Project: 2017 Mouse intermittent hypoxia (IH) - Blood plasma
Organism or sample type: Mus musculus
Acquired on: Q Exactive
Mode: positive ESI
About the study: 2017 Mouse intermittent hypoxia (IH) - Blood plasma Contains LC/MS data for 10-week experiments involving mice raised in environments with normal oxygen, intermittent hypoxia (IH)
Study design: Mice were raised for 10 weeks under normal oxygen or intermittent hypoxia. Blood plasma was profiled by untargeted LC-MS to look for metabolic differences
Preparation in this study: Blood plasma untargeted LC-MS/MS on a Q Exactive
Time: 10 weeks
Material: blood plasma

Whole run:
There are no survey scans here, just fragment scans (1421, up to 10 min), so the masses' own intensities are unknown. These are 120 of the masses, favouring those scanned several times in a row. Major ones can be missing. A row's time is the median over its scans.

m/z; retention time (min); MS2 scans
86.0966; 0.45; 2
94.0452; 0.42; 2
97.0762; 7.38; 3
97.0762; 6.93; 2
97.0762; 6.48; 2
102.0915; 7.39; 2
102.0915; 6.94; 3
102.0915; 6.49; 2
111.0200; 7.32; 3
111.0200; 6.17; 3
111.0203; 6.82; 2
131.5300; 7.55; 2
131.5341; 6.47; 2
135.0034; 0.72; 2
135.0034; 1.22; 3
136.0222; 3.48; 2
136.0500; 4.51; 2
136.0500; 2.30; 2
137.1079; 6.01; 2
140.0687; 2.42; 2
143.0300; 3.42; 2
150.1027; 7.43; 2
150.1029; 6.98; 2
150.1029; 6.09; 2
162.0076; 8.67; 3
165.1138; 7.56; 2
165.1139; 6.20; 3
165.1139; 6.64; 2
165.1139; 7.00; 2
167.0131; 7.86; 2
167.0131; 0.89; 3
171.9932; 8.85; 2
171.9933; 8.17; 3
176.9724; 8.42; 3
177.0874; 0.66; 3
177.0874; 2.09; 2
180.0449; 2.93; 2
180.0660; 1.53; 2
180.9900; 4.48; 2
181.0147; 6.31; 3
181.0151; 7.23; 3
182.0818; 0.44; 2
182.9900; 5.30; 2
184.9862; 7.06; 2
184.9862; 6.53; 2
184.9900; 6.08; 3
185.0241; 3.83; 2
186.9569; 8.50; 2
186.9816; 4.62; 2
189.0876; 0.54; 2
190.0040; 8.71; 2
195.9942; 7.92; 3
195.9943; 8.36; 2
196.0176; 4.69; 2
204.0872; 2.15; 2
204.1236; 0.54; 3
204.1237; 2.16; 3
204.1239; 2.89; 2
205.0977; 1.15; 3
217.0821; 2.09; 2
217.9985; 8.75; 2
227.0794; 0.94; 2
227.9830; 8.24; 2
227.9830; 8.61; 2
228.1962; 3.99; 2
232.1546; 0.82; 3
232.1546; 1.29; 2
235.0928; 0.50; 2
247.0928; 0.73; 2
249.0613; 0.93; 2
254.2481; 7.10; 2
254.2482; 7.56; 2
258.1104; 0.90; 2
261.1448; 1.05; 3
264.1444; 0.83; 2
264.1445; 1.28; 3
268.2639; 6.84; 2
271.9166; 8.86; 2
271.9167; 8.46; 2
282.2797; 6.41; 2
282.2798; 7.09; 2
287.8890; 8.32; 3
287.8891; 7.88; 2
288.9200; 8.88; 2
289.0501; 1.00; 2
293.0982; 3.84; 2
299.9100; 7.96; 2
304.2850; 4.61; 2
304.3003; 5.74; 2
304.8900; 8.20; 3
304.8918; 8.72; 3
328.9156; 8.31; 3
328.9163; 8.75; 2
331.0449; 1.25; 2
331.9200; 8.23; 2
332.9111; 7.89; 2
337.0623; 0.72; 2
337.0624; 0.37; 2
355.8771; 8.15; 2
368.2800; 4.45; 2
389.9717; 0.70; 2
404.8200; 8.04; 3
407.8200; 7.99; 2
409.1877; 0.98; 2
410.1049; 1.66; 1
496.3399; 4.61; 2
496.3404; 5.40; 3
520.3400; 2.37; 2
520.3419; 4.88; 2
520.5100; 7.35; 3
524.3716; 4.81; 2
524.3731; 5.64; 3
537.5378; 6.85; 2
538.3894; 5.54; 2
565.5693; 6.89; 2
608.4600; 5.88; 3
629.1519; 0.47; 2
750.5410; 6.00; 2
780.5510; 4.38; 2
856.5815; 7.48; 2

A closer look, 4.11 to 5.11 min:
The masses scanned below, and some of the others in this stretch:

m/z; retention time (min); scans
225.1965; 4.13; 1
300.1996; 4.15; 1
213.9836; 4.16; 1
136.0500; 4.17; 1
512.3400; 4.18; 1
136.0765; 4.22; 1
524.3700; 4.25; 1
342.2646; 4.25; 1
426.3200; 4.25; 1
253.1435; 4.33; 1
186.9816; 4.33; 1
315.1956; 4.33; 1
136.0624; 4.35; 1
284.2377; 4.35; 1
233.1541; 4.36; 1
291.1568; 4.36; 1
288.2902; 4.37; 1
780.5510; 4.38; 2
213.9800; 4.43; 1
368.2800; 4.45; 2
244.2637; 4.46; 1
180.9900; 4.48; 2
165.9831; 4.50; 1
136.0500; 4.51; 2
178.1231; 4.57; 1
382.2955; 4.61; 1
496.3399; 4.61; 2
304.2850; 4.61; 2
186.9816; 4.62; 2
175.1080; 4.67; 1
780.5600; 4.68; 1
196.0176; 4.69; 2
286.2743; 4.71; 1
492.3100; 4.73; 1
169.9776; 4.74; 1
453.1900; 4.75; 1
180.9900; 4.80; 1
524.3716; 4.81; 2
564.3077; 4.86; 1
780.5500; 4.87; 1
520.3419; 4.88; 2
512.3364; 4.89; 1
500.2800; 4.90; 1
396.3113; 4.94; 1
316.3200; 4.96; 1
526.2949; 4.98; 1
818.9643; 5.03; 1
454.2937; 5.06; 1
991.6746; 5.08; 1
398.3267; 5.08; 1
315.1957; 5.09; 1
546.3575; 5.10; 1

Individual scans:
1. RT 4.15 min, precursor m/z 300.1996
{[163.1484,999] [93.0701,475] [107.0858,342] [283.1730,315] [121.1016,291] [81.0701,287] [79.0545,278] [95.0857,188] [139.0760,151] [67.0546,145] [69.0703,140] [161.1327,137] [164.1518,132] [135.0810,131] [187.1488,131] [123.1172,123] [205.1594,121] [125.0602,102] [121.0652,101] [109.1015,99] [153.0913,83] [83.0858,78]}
The ion is C16H30NO2S+.
Peak assignments:
m/z 283.1730 C16H27O2S+ (NH3 lost)
m/z 205.1594 C14H21O+
m/z 187.1488 C14H19+
m/z 163.1484 C12H19+
m/z 161.1327 C12H17+
m/z 153.0913 C9H13O2+
m/z 139.0760 C8H11O2+
m/z 135.0810 C9H11O+
m/z 125.0602 C7H9O2+
m/z 123.1172 C9H15+
m/z 121.1016 C9H13+
m/z 121.0652 C8H9O+
m/z 109.1015 C8H13+
m/z 107.0858 C8H11+
m/z 95.0857 C7H11+
m/z 93.0701 C7H9+
m/z 83.0858 C6H11+
m/z 81.0701 C6H9+
m/z 79.0545 C6H7+
m/z 69.0703 C5H9+
m/z 67.0546 C5H7+

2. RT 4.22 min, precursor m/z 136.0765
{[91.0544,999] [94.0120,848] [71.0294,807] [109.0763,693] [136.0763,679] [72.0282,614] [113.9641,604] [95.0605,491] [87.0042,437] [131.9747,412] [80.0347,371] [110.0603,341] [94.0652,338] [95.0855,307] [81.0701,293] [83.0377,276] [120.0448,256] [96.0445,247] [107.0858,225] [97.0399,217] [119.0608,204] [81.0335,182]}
Tentative composition C8H10NO+.

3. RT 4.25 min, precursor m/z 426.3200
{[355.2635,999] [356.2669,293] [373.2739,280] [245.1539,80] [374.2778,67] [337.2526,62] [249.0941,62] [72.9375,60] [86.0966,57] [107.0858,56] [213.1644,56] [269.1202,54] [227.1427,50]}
The ion is C24H44NO5+. Class: Steroids and steroid derivatives.
Peak assignments:
m/z 373.2739 C24H37O3+ (2 H2O + NH3 lost)
m/z 355.2635 C24H35O2+
m/z 337.2526 C24H33O+
m/z 227.1427 C16H19O+
m/z 213.1644 C16H21+
m/z 107.0858 C8H11+

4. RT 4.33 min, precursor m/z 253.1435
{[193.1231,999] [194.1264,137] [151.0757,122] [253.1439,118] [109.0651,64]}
C14H21O4+; most likely C14H20O4 as [M+H]+. No structure assigned.
Peak assignments:
m/z 253.1439 C14H21O4+ (precursor)
m/z 193.1231 C12H17O2+ (C2H4O2 lost)
m/z 151.0757 C9H11O2+
m/z 109.0651 C7H9O+

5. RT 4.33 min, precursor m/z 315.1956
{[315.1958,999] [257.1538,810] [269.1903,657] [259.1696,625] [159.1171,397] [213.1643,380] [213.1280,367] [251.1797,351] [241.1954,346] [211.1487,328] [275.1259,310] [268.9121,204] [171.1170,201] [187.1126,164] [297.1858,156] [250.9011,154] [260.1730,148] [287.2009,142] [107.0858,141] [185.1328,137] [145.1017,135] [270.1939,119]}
The ion is C20H27O3+.
Peak assignments:
m/z 315.1958 C20H27O3+ (precursor)
m/z 297.1858 C20H25O2+ (H2O lost)
m/z 287.2009 C19H27O2+ (CO lost)
m/z 269.1903 C19H25O+ (CH2O2 lost)
m/z 259.1696 C17H23O2+ (C3H4O lost)
m/z 257.1538 C17H21O2+ (C3H6O lost)
m/z 251.1797 C19H23+ (CH2O2 + H2O lost)
m/z 241.1954 C18H25+ (C2H2O3 lost)
m/z 213.1643 C16H21+
m/z 213.1280 C15H17O+
m/z 211.1487 C16H19+
m/z 187.1126 C13H15O+
m/z 185.1328 C14H17+
m/z 171.1170 C13H15+
m/z 159.1171 C12H15+
m/z 145.1017 C11H13+
m/z 107.0858 C8H11+

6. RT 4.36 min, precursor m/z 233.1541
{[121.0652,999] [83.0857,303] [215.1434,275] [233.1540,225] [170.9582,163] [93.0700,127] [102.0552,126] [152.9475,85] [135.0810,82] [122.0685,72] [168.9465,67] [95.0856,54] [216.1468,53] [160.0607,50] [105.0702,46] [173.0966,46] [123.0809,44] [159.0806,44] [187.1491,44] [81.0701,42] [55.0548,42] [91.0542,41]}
The ion is C15H21O2+.
Peak assignments:
m/z 233.1540 C15H21O2+ (precursor)
m/z 215.1434 C15H19O+ (H2O lost)
m/z 187.1491 C14H19+ (CH2O2 lost)
m/z 173.0966 C12H13O+ (C3H8O lost)
m/z 159.0806 C11H11O+ (C4H10O lost)
m/z 135.0810 C9H11O+ (C6H10O lost)
m/z 123.0809 C8H11O+
m/z 121.0652 C8H9O+
m/z 105.0702 C8H9+
m/z 95.0856 C7H11+
m/z 93.0700 C7H9+
m/z 91.0542 C7H7+
m/z 83.0857 C6H11+
m/z 81.0701 C6H9+
m/z 55.0548 C4H7+

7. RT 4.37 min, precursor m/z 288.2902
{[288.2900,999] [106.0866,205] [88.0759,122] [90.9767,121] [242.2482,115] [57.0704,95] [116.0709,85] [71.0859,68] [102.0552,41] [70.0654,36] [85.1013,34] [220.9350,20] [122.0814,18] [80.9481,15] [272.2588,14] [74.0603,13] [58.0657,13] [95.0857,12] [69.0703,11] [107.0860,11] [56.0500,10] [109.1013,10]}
The ion is C17H38NO2+.
Peak assignments:
m/z 288.2900 C17H38NO2+ (precursor)
m/z 272.2588 C16H34NO2+ (CH4 lost)
m/z 242.2482 C15H32NO+ (C2H6O lost)
m/z 109.1013 C8H13+
m/z 107.0860 C8H11+
m/z 95.0857 C7H11+
m/z 85.1013 C6H13+
m/z 71.0859 C5H11+
m/z 69.0703 C5H9+
m/z 57.0704 C4H9+

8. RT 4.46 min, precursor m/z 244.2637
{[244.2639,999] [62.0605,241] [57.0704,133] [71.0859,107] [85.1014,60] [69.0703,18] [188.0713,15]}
C15H34NO+; most likely C15H33NO as [M+H]+. No structure assigned.
Structure candidates for C15H33NO [M+H]+, most likely first:
2-(tridecan-2-ylamino)ethanol, CCCCCCCCCCCC(C)NCCO 0.16
none of these 0.84
Peak assignments:
m/z 244.2639 C15H34NO+ (precursor)
m/z 85.1014 C6H13+
m/z 71.0859 C5H11+
m/z 69.0703 C5H9+
m/z 62.0605 C2H8NO+
m/z 57.0704 C4H9+

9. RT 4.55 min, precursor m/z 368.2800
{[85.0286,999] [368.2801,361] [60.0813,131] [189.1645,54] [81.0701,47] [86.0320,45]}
CAR 14:2, C21H37NO4, [M+H]+; acylcarnitine by its class-specific fragments.
Peak assignments:
m/z 368.2801 C21H38NO4+ (precursor)
m/z 189.1645 C14H21+
m/z 85.0286 C4H5O2+
m/z 81.0701 C6H9+
m/z 60.0813 C3H10N+

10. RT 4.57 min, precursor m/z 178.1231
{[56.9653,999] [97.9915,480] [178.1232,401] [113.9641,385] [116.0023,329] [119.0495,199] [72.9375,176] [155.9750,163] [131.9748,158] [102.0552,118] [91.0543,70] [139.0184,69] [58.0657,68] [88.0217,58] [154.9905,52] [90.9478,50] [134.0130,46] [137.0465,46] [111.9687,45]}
Tentative composition C11H16NO+. This spectrum alone may not be enough to confirm it. Much of the strong signal is not assigned to this ion.

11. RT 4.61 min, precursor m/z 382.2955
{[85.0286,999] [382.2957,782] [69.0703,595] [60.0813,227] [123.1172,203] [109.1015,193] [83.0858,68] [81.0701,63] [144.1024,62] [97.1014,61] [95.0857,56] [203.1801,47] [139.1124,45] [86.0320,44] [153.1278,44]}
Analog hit: CAR 18:2 | [M+H]+ | delta -42.0470 | -C3H6. Ion C22H40NO4+, neutral C22H39NO4. Most simply C3H6 fewer (shorter chain), position undetermined. Treat the relationship as a lead only.
Peak assignments:
m/z 382.2957 C22H40NO4+ (precursor)
m/z 203.1801 C15H23+
m/z 144.1024 C7H14NO2+
m/z 123.1172 C9H15+
m/z 109.1015 C8H13+
m/z 97.1014 C7H13+
m/z 95.0857 C7H11+
m/z 85.0286 C4H5O2+
m/z 83.0858 C6H11+
m/z 81.0701 C6H9+
m/z 69.0703 C5H9+
m/z 60.0813 C3H10N+

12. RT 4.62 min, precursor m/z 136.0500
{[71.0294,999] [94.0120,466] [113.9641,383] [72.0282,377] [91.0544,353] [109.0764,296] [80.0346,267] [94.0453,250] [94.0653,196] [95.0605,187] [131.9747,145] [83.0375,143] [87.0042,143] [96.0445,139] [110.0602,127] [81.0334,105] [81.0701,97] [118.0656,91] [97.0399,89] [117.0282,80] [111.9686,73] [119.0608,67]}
Fragments with one fitting formula: 97.0399 C4H5N2O+, 81.0701 C6H9+. Formula: undetermined. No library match.

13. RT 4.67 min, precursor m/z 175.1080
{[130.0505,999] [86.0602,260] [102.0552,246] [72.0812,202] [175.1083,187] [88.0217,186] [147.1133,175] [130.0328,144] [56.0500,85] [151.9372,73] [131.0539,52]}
The ion is C7H15N2O3+. Class: Carboxylic acids and derivatives.
Peak assignments:
m/z 175.1083 C7H15N2O3+ (precursor)
m/z 147.1133 C6H15N2O2+ (CO lost)
m/z 130.0505 C5H8NO3+ (C2H7N lost)
m/z 102.0552 C4H8NO2+ (C3H7NO lost)
m/z 86.0602 C4H8NO+ (C3H7NO2 lost)
m/z 72.0812 C4H10N+
m/z 56.0500 C3H6N+

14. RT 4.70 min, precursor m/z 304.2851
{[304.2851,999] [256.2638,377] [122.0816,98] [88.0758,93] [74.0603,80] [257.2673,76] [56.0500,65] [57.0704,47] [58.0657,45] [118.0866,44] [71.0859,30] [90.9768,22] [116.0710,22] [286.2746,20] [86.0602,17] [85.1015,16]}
The ion is C17H38NO3+. Class: Organonitrogen compounds.
Peak assignments:
m/z 304.2851 C17H38NO3+ (precursor)
m/z 286.2746 C17H36NO2+ (H2O lost)
m/z 256.2638 C16H34NO+ (CH4O2 lost)
m/z 122.0816 C4H12NO3+
m/z 118.0866 C5H12NO2+
m/z 116.0710 C5H10NO2+
m/z 88.0758 C4H10NO+
m/z 86.0602 C4H8NO+
m/z 85.1015 C6H13+
m/z 74.0603 C3H8NO+
m/z 71.0859 C5H11+
m/z 58.0657 C3H8N+
m/z 57.0704 C4H9+
m/z 56.0500 C3H6N+

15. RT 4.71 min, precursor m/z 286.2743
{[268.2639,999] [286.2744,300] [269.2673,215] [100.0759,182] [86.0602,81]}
C17H36NO2+; most likely C17H35NO2 as [M+H]+. No structure assigned.
Peak assignments:
m/z 286.2744 C17H36NO2+ (precursor)
m/z 268.2639 C17H34NO+ (H2O lost)
m/z 100.0759 C5H10NO+
m/z 86.0602 C4H8NO+

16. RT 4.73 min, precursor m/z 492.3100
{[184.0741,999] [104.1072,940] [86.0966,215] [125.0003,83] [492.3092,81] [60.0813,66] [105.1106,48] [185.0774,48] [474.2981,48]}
Fragments are those of a lysophosphatidylcholine. Mass fits LPC 16:2, C24H46NO7P, as [M+H]+.
Peak assignments:
m/z 492.3092 C24H47NO7P+ (precursor)
m/z 474.2981 C24H45NO6P+ (H2O lost)
m/z 184.0741 C5H15NO4P+
m/z 125.0003 C2H6O4P+
m/z 104.1072 C5H14NO+
m/z 86.0966 C5H12N+
m/z 60.0813 C3H10N+

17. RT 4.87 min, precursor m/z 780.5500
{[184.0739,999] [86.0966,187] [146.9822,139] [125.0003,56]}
C44H79NO8P+; most likely C44H78NO8P as [M+H]+. No structure assigned. Class: Glycerophospholipids.
Peak assignments:
m/z 184.0739 C5H15NO4P+
m/z 125.0003 C2H6O4P+
m/z 86.0966 C5H12N+

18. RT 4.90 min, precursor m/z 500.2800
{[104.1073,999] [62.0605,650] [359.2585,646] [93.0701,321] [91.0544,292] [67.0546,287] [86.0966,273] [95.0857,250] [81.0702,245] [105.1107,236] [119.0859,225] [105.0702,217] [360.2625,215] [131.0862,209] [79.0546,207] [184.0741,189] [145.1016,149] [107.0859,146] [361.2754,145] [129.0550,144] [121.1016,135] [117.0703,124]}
The ion is C25H43NO7P+. Class: Glycerophospholipids.
Peak assignments:
m/z 361.2754 C23H37O3+
m/z 359.2585 C23H35O3+
m/z 184.0741 C5H15NO4P+
m/z 145.1016 C11H13+
m/z 131.0862 C10H11+
m/z 129.0550 C6H9O3+
m/z 121.1016 C9H13+
m/z 119.0859 C9H11+
m/z 117.0703 C9H9+
m/z 107.0859 C8H11+
m/z 105.0702 C8H9+
m/z 104.1073 C5H14NO+
m/z 95.0857 C7H11+
m/z 93.0701 C7H9+
m/z 91.0544 C7H7+
m/z 86.0966 C5H12N+
m/z 81.0702 C6H9+
m/z 79.0546 C6H7+
m/z 67.0546 C5H7+
m/z 62.0605 C2H8NO+

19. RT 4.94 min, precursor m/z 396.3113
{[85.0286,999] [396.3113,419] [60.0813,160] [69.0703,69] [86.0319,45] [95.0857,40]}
The ion is C23H42NO4+. Class: Fatty Acyls.
Peak assignments:
m/z 396.3113 C23H42NO4+ (precursor)
m/z 95.0857 C7H11+
m/z 85.0286 C4H5O2+
m/z 69.0703 C5H9+
m/z 60.0813 C3H10N+

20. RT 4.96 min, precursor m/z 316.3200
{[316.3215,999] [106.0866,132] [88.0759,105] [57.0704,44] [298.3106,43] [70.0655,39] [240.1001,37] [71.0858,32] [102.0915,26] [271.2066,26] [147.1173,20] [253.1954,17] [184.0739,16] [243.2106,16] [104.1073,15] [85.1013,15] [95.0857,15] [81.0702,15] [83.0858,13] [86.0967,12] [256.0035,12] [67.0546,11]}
Tentative composition C19H42NO2+.
Structure candidates for C19H41NO2 [M+H]+, most likely first:
2-[2-hydroxyethyl(pentadecyl)amino]ethanol, CCCCCCCCCCCCCCCN(CCO)CCO 0.40
none of these 0.60
Peak assignments:
m/z 316.3215 C19H42NO2+ (precursor)
m/z 298.3106 C19H40NO+ (H2O lost)
m/z 106.0866 C4H12NO2+
m/z 104.1073 C5H14NO+
m/z 102.0915 C5H12NO+
m/z 95.0857 C7H11+
m/z 88.0759 C4H10NO+
m/z 86.0967 C5H12N+
m/z 85.1013 C6H13+
m/z 83.0858 C6H11+
m/z 81.0702 C6H9+
m/z 71.0858 C5H11+
m/z 70.0655 C4H8N+
m/z 67.0546 C5H7+
m/z 57.0704 C4H9+

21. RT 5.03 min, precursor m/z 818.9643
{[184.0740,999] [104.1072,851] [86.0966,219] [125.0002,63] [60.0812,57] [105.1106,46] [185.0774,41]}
Fragments with one fitting formula: 104.1072 C5H14NO+, 86.0966 C5H12N+, 60.0812 C3H10N+. Commonly read as 104.1072 (choline), though other structures fit. Formula: undetermined. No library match.

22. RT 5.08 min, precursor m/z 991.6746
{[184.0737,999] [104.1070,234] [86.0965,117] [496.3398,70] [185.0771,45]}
The ion is C48H101N2O14P2+. Class: Glycerophospholipids.
Peak assignments:
m/z 496.3398 C24H51NO7P+
m/z 184.0737 C5H15NO4P+
m/z 104.1070 C5H14NO+
m/z 86.0965 C5H12N+

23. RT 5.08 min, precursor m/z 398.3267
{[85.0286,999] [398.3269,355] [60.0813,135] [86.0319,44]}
The ion is C23H44NO4+. Class: Fatty Acyls.
Peak assignments:
m/z 398.3269 C23H44NO4+ (precursor)
m/z 85.0286 C4H5O2+
m/z 60.0813 C3H10N+

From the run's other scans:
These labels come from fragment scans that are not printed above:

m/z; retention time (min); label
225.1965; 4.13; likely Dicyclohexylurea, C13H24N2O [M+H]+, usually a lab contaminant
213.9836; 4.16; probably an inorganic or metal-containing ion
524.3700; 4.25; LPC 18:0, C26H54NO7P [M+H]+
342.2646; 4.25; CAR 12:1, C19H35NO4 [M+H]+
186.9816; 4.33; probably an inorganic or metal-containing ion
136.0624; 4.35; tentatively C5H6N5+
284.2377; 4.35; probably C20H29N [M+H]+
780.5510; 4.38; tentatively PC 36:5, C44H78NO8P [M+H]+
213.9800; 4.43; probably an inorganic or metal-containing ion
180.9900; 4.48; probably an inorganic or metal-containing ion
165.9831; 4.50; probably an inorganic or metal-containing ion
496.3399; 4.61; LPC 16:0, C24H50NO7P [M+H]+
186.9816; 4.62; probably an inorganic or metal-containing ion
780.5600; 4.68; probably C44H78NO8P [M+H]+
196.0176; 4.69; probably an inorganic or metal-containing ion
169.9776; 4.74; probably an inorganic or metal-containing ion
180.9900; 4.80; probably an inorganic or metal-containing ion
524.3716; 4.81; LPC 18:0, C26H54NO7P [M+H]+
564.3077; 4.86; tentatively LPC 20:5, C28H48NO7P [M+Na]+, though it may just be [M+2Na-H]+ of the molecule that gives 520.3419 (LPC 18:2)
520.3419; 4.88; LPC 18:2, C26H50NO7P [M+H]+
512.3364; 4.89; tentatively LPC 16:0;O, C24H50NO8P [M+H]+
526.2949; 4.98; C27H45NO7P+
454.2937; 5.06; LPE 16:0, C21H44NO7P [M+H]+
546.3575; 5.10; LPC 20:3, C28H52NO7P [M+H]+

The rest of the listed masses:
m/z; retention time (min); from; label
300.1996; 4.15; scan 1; C16H30NO2S+
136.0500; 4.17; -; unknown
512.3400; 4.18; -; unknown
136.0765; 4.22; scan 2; tentatively C8H10NO+
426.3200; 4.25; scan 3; C24H44NO5+
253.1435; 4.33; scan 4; probably C14H20O4 [M+H]+
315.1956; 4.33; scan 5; C20H27O3+
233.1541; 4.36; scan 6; C15H21O2+
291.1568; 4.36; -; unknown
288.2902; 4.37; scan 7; C17H38NO2+
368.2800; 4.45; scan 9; CAR 14:2, C21H37NO4 [M+H]+
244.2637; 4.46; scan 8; probably C15H33NO [M+H]+
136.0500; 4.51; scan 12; unknown
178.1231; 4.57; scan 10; tentatively C11H16NO+ (the spectrum may be mixed)
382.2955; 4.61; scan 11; probably C22H39NO4 [M+H]+
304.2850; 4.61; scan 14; C17H38NO3+
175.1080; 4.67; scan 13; C7H15N2O3+
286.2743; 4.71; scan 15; probably C17H35NO2 [M+H]+
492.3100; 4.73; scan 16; LPC 16:2, C24H46NO7P [M+H]+
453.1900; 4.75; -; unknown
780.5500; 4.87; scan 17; probably C44H78NO8P [M+H]+
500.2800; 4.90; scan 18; C25H43NO7P+
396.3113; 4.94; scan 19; C23H42NO4+
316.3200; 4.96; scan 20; tentatively C19H42NO2+
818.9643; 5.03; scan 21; unknown
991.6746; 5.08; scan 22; C48H101N2O14P2+
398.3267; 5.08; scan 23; C23H44NO4+
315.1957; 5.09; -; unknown